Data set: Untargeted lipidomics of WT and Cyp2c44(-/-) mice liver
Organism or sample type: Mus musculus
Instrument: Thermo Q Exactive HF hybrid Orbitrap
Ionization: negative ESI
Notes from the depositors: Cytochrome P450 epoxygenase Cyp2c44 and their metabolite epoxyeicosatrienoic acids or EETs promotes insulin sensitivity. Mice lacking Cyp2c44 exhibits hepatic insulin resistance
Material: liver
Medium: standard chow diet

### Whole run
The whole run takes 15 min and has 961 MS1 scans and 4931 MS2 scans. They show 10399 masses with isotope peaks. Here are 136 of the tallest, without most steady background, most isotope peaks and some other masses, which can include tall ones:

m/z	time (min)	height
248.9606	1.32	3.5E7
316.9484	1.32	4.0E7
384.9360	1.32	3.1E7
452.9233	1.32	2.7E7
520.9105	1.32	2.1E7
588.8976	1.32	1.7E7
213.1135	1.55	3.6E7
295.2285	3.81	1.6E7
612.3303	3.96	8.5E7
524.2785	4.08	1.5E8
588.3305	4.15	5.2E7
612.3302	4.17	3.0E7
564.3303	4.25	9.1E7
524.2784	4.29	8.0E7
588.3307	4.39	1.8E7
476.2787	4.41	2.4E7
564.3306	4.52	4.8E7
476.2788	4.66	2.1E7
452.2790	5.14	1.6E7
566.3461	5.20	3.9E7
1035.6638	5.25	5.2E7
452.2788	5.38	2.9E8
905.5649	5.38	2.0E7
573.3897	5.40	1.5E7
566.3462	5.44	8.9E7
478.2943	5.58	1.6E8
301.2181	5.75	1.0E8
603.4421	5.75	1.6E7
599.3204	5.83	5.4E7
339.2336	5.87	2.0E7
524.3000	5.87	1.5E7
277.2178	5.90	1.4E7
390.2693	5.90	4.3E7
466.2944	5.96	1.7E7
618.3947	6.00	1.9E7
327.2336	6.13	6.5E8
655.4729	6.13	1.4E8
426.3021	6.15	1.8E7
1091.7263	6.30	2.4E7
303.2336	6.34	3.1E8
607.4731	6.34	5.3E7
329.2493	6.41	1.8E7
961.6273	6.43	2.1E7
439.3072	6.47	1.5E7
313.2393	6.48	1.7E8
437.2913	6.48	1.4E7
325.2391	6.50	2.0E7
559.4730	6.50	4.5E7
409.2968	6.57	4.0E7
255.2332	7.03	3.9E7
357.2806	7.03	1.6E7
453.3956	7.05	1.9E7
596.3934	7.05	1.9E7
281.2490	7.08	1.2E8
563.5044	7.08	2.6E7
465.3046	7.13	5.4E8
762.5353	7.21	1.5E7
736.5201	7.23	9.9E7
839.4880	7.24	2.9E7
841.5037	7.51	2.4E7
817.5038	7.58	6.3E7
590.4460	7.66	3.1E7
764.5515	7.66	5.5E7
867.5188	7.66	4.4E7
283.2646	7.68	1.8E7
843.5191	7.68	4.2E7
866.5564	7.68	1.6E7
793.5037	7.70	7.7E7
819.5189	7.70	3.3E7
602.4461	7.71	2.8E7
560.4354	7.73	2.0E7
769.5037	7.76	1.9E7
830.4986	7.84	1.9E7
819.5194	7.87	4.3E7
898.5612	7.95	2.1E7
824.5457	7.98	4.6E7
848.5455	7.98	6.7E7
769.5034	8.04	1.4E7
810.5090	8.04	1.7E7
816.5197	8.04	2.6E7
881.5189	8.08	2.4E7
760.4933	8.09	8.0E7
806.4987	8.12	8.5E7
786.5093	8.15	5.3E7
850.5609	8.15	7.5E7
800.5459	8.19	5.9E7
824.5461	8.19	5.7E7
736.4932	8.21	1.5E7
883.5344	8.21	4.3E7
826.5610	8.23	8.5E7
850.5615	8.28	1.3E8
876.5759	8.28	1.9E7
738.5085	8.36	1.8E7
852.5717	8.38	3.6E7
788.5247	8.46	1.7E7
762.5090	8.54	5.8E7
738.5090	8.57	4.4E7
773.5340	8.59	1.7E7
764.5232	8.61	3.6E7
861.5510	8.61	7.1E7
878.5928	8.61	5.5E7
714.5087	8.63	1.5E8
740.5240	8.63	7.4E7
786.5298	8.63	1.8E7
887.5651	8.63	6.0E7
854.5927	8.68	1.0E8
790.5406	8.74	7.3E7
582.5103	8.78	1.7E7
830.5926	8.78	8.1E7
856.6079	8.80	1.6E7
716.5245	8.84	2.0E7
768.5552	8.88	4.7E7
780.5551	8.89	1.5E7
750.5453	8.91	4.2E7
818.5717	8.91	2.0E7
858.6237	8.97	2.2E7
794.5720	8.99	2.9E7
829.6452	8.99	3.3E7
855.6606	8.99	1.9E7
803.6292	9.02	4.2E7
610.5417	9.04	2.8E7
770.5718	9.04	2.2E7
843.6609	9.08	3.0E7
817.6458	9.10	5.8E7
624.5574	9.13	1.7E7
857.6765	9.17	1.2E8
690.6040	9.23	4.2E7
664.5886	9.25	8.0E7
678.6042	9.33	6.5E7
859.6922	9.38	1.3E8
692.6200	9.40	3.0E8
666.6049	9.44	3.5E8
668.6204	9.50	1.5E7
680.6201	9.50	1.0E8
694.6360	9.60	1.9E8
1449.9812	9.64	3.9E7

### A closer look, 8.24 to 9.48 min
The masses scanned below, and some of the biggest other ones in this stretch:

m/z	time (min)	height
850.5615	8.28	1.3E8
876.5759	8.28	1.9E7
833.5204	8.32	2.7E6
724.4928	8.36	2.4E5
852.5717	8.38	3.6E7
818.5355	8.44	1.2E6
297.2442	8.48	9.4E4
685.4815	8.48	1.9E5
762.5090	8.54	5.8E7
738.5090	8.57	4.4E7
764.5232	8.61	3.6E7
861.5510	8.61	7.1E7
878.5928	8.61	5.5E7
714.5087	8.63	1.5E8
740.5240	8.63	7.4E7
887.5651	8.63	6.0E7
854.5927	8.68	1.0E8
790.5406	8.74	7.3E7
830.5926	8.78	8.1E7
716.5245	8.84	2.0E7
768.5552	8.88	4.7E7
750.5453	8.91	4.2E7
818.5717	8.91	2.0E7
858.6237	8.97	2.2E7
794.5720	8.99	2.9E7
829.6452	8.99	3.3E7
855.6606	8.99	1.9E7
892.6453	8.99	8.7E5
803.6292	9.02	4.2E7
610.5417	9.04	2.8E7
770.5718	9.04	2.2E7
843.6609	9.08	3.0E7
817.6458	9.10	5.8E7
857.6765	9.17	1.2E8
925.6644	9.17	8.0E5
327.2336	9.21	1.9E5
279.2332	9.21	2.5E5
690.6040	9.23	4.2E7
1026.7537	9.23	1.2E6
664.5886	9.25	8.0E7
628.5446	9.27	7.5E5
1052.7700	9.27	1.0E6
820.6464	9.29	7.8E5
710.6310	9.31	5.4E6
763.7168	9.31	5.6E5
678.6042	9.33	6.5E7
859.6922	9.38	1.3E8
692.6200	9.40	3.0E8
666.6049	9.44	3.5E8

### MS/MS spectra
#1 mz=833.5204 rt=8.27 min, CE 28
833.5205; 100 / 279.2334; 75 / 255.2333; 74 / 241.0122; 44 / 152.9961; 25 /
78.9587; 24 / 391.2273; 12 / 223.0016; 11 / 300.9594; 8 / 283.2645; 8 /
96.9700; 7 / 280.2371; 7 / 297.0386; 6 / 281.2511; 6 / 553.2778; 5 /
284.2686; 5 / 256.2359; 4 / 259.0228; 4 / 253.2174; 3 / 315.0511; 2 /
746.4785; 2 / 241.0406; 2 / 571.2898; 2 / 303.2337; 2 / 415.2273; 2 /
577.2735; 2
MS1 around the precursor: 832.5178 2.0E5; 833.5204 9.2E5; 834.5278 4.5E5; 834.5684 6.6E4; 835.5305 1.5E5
The fragments point to phosphatidylinositol: PI 16:0_18:2, C43H79O13P, [M-H]-. Double-bond positions are not determined.
Assigned peaks:
- 78.9587: O3P-
- 96.9700: H2O4P-
- 152.9961: C3H6O5P-
- 223.0016: C6H8O7P-
- 241.0122: C6H10O8P-
- 253.2174: C16H29O2-
- 255.2333: C16H31O2-
- 259.0228: C6H12O9P-
- 279.2334: C18H31O2-
- 283.2645: C18H35O2-
- 297.0386: C9H14O9P-
- 553.2778: C25H46O11P-
- 833.5205: C43H78O13P- (precursor)

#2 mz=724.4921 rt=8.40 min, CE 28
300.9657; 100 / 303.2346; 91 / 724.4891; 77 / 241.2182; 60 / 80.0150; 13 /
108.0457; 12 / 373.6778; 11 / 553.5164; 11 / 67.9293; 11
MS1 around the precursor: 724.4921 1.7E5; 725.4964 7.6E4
Tentative composition C40H71NO8P-. Estimated probability 0.77. Likely class: Glycerophospholipids.
Assigned peaks:
- 80.0150: C4H2NO-
- 108.0457: C6H6NO-
- 241.2182: C15H29O2-
- 303.2346: C20H31O2-
- 724.4891: C40H71NO8P- (precursor)

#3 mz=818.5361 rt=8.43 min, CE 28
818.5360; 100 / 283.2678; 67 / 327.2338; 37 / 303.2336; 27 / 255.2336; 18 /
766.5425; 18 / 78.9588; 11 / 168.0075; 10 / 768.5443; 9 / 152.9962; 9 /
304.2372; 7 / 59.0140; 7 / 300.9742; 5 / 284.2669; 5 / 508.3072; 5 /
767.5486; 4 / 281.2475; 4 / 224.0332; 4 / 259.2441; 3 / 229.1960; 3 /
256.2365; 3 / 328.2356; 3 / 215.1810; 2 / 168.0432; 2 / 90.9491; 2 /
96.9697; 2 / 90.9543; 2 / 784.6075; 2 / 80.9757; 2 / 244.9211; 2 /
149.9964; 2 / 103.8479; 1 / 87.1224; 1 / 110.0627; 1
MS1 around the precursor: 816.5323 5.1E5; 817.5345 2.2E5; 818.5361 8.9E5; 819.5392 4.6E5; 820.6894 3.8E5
Tentative composition C46H77NO9P-. Another ion of the same compound would help confirm this. Estimated probability 0.64.
Assigned peaks:
- 59.0140: C2H3O2-
- 78.9588: O3P-
- 152.9962: C3H6O5P-
- 168.0075: C3H7NO5P-
- 224.0332: C6H11NO6P-
- 229.1960: C17H25-
- 255.2336: C16H31O2-
- 259.2441: C19H31-
- 303.2336: C20H31O2-
- 327.2338: C22H31O2-
- 818.5360: C46H77NO9P- (precursor)

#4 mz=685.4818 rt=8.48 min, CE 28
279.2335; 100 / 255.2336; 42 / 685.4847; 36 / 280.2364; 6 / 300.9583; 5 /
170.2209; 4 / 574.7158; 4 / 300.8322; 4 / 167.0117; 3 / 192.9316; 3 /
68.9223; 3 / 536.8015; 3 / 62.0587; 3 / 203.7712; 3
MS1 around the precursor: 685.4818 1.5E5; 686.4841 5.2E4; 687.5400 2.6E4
Tentative composition C38H70O8P-. Another ion of the same compound would help confirm this. Estimated probability 0.88.
Assigned peaks:
- 255.2336: C16H31O2-
- 279.2335: C18H31O2-
- 685.4847: C38H70O8P- (precursor)

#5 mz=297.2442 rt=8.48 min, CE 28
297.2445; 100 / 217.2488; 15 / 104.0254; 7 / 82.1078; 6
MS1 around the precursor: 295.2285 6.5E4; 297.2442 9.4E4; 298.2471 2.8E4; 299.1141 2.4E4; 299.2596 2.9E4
The ion is C18H33O3-. May be an in-source fragment.

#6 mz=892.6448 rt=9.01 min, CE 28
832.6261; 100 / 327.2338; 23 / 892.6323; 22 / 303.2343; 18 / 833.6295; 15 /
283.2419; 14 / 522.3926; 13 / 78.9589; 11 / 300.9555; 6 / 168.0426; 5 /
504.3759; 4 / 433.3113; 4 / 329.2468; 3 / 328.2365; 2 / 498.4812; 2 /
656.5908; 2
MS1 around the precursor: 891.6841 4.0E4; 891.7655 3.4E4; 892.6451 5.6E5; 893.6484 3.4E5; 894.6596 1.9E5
Probably PC O-42:6, C50H90NO7P, as [M+HCOO]-. Estimated probability 0.74.
Assigned peaks:
- 78.9589: O3P-
- 168.0426: C4H11NO4P-
- 303.2343: C20H31O2-
- 327.2338: C22H31O2-
- 522.3926: C27H57NO6P-
- 832.6261: C49H87NO7P- (loss of C2H4O2)

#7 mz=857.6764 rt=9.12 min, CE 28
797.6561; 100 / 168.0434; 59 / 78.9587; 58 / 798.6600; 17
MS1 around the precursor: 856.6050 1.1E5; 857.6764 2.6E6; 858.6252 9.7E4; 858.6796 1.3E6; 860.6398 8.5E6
sphingomyelin; SM 42:2;O2; C47H93N2O6P; [M+HCOO]-.
Assigned peaks:
- 78.9587: O3P-
- 168.0434: C4H11NO4P-
- 797.6561: C46H90N2O6P- (loss of C2H4O2)

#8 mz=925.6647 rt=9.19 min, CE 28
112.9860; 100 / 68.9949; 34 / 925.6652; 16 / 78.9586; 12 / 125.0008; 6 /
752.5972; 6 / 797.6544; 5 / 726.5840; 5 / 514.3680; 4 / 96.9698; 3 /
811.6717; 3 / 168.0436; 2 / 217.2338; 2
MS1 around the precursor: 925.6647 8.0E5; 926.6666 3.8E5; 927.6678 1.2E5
Comes out with scan 7, and together they fit one molecule, C47H93N2O6P, as [M+HCOO]- there and [M+HCOO+HCOONa]- here. The ion is then C49H95N2NaO10P-.
Assigned peaks:
- 68.9949: CH2NaO2-
- 78.9586: O3P-
- 112.9860: C2H2NaO4-
- 925.6652: C49H95N2NaO10P- (precursor)

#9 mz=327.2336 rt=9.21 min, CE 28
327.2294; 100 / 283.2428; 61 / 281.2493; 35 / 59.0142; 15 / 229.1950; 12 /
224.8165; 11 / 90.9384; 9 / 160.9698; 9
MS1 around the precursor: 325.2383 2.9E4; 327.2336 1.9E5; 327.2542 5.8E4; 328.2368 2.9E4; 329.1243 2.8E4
Precursor loses CO2 to 283.2428. Small ions: 59.0142 C2H3O2-.

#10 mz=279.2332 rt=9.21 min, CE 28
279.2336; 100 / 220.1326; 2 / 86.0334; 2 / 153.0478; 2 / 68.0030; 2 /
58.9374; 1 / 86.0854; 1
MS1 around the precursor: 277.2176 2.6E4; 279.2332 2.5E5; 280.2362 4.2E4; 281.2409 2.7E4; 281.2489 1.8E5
Tentative composition C18H31O2-. May be an in-source fragment.

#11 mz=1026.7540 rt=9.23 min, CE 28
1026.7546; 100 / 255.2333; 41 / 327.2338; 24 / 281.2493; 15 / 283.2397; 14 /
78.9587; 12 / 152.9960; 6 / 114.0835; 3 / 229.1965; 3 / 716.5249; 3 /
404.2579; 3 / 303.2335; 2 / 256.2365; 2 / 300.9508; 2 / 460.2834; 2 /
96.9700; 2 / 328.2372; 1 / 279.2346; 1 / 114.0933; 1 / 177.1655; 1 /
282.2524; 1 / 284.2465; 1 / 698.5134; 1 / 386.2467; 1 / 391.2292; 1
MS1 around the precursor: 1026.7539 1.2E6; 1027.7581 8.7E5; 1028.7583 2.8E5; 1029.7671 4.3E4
C61H105NO9P-; most likely C61H106NO9P as [M-H]-. No structure assigned. Estimated probability 0.84. Likely class: Glycerophospholipids.
Assigned peaks:
- 78.9587: O3P-
- 152.9960: C3H6O5P-
- 229.1965: C17H25-
- 255.2333: C16H31O2-
- 281.2493: C18H33O2-
- 303.2335: C20H31O2-
- 327.2338: C22H31O2-
- 404.2579: C20H39NO5P-
- 1026.7546: C61H105NO9P- (precursor)

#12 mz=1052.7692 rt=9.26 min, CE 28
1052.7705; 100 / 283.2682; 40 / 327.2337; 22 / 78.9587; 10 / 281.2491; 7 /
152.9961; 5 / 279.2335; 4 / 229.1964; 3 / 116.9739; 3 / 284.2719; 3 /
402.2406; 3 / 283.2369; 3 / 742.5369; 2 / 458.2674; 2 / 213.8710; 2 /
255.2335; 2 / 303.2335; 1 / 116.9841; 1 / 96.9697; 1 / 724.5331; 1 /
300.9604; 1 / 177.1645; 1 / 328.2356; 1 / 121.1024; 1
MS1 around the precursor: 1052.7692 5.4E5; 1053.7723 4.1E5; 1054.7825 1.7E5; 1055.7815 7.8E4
Tentative composition C63H107NO9P-. Estimated probability 0.55.
Assigned peaks:
- 78.9587: O3P-
- 152.9961: C3H6O5P-
- 229.1964: C17H25-
- 279.2335: C18H31O2-
- 281.2491: C18H33O2-
- 327.2337: C22H31O2-
- 402.2406: C20H37NO5P-
- 458.2674: C23H41NO6P-
- 1052.7705: C63H107NO9P- (precursor)

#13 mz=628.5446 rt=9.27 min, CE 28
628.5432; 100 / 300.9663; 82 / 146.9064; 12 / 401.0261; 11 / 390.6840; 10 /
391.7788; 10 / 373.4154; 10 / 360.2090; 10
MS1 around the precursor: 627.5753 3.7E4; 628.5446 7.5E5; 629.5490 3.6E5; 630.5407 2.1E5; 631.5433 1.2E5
Likely inorganic or metal-containing ion. Estimated probability 0.65.

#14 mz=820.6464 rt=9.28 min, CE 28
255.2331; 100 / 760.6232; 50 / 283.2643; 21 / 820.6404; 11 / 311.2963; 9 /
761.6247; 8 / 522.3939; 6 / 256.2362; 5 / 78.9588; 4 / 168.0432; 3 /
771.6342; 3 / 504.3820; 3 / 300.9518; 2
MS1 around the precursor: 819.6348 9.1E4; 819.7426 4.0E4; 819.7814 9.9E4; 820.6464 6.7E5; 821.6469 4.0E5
Tentatively the lipid PC O-36:0 (C44H90NO7P, [M+HCOO]-). Estimated probability 0.62.
Assigned peaks:
- 78.9588: O3P-
- 255.2331: C16H31O2-
- 283.2643: C18H35O2-
- 311.2963: C20H39O2-
- 522.3939: C27H57NO6P-
- 760.6232: C43H87NO7P- (loss of C2H4O2)
- 820.6404: C45H91NO9P- (precursor)

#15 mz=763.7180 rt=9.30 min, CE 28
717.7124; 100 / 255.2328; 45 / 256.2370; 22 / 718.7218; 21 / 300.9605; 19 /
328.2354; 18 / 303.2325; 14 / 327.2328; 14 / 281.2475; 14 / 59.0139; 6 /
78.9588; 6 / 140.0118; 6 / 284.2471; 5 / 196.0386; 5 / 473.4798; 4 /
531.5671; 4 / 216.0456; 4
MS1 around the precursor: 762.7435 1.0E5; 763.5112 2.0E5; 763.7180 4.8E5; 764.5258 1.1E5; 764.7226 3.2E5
Precursor loses CH2O2 to 717.7124. Small ions: 59.0139 C2H3O2-.

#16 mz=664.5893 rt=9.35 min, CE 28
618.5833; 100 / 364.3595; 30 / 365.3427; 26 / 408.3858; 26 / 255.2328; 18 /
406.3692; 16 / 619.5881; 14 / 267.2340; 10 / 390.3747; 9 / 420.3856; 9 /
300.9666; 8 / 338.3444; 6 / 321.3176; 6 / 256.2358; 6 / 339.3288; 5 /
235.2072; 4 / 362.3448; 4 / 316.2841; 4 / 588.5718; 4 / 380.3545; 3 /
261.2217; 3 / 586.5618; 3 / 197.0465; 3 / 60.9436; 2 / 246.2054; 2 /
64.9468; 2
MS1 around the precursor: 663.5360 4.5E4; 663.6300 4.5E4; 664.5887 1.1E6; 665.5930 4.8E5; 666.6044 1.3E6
The ion is C41H78NO5-. Estimated probability 0.97.
Assigned peaks:
- 235.2072: C16H27O-
- 255.2328: C16H31O2-
- 267.2340: C17H31O2-
- 321.3176: C22H41O-
- 338.3444: C22H44NO-
- 364.3595: C24H46NO-
- 365.3427: C24H45O2-
- 390.3747: C26H48NO-
- 406.3692: C26H48NO2-
- 408.3858: C26H50NO2-
- 420.3856: C27H50NO2-
- 618.5833: C40H76NO3- (loss of CH2O2)

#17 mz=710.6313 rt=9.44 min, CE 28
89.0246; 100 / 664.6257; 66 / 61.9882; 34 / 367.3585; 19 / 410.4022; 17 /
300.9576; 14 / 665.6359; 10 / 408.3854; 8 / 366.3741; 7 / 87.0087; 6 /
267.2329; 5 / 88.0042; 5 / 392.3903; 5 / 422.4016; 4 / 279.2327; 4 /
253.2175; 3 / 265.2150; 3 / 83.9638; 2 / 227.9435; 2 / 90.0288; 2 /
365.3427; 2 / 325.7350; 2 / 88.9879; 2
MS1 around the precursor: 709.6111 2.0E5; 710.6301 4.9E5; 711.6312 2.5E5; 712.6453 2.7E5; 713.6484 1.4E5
The ion is C43H84NO6-. Estimated probability 1.00. Likely class: Sphingolipids.
Assigned peaks:
- 87.0087: C3H3O3-
- 88.0042: C2H2NO3-
- 89.0246: C3H5O3-
- 267.2329: C17H31O2-
- 366.3741: C24H48NO-
- 367.3585: C24H47O2-
- 392.3903: C26H50NO-
- 408.3854: C26H50NO2-
- 410.4022: C26H52NO2-
- 422.4016: C27H52NO2-
- 664.6257: C42H82NO4- (loss of CH2O2)

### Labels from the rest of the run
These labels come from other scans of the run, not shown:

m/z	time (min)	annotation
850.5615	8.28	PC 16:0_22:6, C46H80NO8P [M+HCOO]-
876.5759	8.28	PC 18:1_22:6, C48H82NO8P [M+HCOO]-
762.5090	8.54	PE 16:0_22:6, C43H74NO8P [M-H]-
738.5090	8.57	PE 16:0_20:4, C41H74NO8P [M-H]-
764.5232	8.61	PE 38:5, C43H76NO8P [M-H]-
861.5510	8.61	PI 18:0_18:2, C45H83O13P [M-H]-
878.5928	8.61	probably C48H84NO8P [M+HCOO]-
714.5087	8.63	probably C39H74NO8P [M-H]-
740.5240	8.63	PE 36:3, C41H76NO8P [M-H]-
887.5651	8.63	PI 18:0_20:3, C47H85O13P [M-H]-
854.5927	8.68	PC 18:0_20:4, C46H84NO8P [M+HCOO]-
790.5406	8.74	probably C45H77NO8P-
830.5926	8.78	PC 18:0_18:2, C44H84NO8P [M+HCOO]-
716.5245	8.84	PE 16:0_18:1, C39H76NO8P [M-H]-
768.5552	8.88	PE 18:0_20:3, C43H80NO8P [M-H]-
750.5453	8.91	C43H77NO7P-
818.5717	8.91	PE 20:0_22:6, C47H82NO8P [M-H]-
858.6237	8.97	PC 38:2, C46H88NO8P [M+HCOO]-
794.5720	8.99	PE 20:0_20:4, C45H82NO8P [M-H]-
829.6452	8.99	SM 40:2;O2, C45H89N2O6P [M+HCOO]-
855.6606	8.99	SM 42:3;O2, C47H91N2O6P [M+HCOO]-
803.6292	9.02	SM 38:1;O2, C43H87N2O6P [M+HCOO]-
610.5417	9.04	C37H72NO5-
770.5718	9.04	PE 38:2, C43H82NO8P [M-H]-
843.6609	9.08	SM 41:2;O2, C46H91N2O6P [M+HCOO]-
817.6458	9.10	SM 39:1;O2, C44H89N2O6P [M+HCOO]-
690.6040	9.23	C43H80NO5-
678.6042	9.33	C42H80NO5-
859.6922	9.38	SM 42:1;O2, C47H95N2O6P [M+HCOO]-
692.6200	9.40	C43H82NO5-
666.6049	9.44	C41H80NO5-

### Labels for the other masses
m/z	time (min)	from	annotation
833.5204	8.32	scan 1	PI 16:0_18:2, C43H79O13P [M-H]-
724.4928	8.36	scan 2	tentatively C40H71NO8P-
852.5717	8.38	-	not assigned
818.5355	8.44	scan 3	tentatively C46H77NO9P-
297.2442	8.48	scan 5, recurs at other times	probably C18H33O3- (perhaps background, or a peak's tail)
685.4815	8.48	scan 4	tentatively C38H70O8P-
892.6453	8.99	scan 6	likely PC O-42:6, C50H90NO7P [M+HCOO]-
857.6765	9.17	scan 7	SM 42:2;O2, C47H93N2O6P [M+HCOO]-
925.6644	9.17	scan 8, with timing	probably [M+HCOO+HCOONa]- of the molecule that gives 857.6765 (SM 42:2;O2)
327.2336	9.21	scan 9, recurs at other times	not assigned (perhaps background, or a peak's tail)
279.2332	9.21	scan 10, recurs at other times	tentatively C18H31O2- (perhaps background, or a peak's tail)
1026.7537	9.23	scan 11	probably C61H106NO9P [M-H]-
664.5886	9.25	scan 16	C41H78NO5-
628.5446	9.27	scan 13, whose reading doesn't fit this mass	not assigned
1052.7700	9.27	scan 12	tentatively C63H107NO9P-
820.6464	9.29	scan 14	tentatively PC O-36:0, C44H90NO7P [M+HCOO]-
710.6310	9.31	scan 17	C43H84NO6-
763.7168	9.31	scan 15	not assigned

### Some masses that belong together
- At 9.17 min, 2 masses probably come from one molecule, SM 42:2;O2 (C47H93N2O6P): 857.6765 [M+HCOO]- and 925.6644 [M+HCOO+HCOONa]-.